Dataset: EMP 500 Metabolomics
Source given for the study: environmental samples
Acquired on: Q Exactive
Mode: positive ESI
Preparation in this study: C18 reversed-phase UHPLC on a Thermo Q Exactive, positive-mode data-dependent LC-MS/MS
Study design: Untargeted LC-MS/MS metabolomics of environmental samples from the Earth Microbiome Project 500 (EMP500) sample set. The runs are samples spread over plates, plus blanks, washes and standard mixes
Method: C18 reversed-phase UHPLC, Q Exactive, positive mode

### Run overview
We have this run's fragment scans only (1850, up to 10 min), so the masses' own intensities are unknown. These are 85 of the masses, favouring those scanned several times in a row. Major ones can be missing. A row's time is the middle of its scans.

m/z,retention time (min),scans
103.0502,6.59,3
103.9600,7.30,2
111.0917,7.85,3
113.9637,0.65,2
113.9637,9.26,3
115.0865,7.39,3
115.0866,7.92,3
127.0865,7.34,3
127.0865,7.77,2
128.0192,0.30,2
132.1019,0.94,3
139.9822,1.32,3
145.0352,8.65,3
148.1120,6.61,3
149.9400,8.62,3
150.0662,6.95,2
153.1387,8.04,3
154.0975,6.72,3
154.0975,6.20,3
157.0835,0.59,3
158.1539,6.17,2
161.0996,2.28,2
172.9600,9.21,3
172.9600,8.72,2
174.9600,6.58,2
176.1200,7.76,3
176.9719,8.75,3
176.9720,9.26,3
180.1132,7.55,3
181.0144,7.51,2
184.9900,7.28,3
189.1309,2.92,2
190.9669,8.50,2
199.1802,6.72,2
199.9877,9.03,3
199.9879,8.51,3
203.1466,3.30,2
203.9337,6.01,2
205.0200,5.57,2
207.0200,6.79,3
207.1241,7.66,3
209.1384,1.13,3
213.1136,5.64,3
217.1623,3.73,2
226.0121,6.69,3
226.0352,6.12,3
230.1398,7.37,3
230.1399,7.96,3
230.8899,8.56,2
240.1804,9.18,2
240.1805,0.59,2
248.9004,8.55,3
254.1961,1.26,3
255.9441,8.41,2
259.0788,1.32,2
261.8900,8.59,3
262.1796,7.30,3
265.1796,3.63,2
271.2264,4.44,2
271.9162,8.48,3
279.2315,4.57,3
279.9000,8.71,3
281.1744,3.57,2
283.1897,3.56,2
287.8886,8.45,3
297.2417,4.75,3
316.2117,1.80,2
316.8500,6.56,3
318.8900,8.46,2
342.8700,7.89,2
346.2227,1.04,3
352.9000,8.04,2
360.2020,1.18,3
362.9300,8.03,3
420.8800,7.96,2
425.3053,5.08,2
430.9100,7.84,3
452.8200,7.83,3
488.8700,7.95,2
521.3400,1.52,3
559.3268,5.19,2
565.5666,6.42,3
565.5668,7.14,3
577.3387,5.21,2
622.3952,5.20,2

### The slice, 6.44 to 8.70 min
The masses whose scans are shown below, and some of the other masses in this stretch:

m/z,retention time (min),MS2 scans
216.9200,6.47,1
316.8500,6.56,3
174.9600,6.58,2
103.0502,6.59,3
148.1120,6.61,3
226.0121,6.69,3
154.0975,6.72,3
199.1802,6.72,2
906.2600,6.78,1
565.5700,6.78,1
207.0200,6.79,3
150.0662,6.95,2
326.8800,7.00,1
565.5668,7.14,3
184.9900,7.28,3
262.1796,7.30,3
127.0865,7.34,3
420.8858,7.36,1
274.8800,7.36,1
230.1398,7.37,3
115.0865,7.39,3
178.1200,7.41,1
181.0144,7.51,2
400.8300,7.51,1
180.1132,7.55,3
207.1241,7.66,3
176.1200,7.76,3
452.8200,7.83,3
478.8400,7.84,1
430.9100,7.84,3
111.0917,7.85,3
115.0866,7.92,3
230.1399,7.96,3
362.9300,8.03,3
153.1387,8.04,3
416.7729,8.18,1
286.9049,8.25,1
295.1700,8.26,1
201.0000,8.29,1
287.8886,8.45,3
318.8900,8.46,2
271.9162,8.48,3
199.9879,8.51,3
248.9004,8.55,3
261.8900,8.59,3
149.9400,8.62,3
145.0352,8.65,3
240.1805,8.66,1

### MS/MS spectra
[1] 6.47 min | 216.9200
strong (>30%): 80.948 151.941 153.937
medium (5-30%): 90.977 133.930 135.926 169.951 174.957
Likely inorganic or metal-containing ion. Estimated probability 0.80.

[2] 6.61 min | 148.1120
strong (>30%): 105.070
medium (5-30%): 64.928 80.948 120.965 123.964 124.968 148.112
Tentative composition C10H14N+. This scan alone may not settle the call. Estimated probability 0.78.
Annotated peaks:
- m/z 105.070 C8H9+ loss of C2H5N
- m/z 148.112 C10H14N+ (precursor)

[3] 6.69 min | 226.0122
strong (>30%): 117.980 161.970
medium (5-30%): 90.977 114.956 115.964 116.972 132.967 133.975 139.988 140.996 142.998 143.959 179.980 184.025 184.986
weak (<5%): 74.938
Likely inorganic or metal-containing ion. Estimated probability 0.80.

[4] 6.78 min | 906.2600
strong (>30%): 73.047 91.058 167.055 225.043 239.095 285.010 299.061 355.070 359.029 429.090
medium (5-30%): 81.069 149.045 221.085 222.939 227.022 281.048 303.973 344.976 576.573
Likely siloxane background ion. Estimated probability 0.95.

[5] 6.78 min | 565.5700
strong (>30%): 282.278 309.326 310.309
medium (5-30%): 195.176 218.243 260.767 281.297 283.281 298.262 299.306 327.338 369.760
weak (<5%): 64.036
[M+H]+ of C36H72N2O2; probably N-[2-(hexadecanoylamino)ethyl]octadecanamide, CCCCCCCCCCCCCCCCCC(=O)NCCNC(=O)CCCCCCCCCCCCCCC or a near isomer. Estimated probability 0.73. Likely class: Fatty Acyls.
Annotated peaks:
- m/z 282.278 C18H36NO+
- m/z 299.306 C18H39N2O+
- m/z 309.326 C20H41N2+
- m/z 310.309 C20H40NO+
- m/z 327.338 C20H43N2O+

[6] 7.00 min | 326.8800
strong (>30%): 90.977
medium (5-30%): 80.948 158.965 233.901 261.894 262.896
Likely inorganic or metal-containing ion. Estimated probability 0.80.

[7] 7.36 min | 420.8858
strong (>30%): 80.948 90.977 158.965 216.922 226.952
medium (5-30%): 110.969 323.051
Likely inorganic or metal-containing ion. Estimated probability 0.80.

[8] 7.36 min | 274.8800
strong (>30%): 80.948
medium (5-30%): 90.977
Likely inorganic or metal-containing ion. Estimated probability 0.80.

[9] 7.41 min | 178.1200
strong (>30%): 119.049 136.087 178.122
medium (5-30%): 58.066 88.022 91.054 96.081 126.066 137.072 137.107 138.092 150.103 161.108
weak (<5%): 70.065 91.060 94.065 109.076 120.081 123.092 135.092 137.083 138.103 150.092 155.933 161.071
C11H16NO+; most likely C11H15NO as [M+H]+. No structure assigned.

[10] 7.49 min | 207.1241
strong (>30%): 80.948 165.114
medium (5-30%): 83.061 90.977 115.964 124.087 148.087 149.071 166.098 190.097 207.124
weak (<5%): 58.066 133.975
The ion is C10H15N4O+. Much of the strong signal is not assigned to this ion.

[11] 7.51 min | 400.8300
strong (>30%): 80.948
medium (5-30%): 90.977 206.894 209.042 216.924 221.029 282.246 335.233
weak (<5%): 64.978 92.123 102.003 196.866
Likely inorganic or metal-containing ion. Estimated probability 0.80.

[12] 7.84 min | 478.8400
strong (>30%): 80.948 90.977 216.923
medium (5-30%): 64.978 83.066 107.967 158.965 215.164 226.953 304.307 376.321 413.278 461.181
Likely inorganic or metal-containing ion. Estimated probability 0.80.

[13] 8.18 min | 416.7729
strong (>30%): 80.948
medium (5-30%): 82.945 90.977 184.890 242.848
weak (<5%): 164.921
Likely inorganic or metal-containing ion. Estimated probability 0.80.

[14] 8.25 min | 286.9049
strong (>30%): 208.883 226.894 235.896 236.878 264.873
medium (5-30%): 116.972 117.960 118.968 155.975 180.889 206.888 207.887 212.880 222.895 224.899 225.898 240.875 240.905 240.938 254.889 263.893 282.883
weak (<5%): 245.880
Likely inorganic or metal-containing ion. Estimated probability 0.80.

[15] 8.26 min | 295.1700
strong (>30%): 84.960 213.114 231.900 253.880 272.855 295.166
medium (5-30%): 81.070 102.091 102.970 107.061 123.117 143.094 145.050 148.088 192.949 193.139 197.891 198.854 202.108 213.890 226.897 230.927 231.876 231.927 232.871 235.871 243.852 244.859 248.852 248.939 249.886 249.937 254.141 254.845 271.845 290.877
Small ions: 123.117 C9H15+, 107.061 C6H7N2+, 102.091 C5H12NO+, 81.070 C6H9+. No confident formula. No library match.

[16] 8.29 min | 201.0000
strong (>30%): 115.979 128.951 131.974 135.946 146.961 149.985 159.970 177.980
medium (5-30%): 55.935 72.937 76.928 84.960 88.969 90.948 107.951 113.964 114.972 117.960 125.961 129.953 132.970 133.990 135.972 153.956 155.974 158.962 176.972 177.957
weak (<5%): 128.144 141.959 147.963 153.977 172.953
Likely inorganic or metal-containing ion. Estimated probability 0.80.

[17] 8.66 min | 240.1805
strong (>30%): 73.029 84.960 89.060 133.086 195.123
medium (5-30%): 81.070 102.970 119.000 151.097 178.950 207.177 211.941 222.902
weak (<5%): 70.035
[M+NH4]+ of C10H22O5; a weak lead is 3,6,9,12-Tetraoxatetradecan-1-ol, CCOCCOCCOCCOCCO or something close to it. Estimated probability 0.52. Likely class: Organooxygen compounds.
Annotated peaks:
- m/z 73.029 C3H5O2+
- m/z 81.070 C6H9+
- m/z 89.060 C4H9O2+
- m/z 151.097 C6H15O4+ loss of C4H11NO
- m/z 195.123 C8H19O5+ loss of C2H7N
Possible structures for C10H22O5 [M+NH4]+ (probability):
- 3,6,9,12-Tetraoxatetradecan-1-ol, CCOCCOCCOCCOCCO, p=0.43
- other, p=0.57

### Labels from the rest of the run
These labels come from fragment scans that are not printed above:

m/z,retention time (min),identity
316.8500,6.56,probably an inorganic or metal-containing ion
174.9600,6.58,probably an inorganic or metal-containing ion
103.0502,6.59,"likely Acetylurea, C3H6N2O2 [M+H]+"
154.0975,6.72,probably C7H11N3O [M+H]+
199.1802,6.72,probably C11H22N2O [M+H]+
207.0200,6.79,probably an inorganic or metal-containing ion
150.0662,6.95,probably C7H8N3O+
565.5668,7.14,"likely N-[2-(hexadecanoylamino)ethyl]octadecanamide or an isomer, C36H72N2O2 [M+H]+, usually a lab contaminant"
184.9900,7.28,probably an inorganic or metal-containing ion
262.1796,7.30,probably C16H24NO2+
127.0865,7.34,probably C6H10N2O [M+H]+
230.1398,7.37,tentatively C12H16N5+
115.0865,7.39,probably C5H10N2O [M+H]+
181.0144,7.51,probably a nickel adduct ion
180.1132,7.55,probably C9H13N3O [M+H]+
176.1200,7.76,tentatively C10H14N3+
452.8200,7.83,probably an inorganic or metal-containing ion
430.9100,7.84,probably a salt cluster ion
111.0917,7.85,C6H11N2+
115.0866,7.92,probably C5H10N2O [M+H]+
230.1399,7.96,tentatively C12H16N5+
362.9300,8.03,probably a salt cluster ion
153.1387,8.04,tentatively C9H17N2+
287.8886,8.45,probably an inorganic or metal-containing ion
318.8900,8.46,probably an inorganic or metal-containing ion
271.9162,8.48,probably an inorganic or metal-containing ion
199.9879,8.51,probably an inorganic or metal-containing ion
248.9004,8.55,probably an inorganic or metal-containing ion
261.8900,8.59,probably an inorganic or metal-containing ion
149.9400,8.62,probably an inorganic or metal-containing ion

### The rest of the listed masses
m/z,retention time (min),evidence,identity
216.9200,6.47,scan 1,probably an inorganic or metal-containing ion
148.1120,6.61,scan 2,tentatively C10H14N+
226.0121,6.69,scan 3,probably an inorganic or metal-containing ion
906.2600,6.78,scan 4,probably a siloxane background ion
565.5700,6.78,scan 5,"likely N-[2-(hexadecanoylamino)ethyl]octadecanamide or an isomer, C36H72N2O2 [M+H]+, usually a lab contaminant"
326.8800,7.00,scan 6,probably an inorganic or metal-containing ion
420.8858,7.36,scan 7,probably an inorganic or metal-containing ion
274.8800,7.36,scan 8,probably an inorganic or metal-containing ion
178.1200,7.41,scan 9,probably C11H15NO [M+H]+
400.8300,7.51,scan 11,probably an inorganic or metal-containing ion
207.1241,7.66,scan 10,probably C10H15N4O+ (the spectrum may be mixed)
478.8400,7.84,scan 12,probably an inorganic or metal-containing ion
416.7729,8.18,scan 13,probably an inorganic or metal-containing ion
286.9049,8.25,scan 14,probably an inorganic or metal-containing ion
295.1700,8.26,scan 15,unlabelled
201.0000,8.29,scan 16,probably an inorganic or metal-containing ion
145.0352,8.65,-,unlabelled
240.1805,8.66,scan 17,"tentatively 3,6,9,12-Tetraoxatetradecan-1-ol or an isomer, C10H22O5 [M+NH4]+, usually a lab contaminant"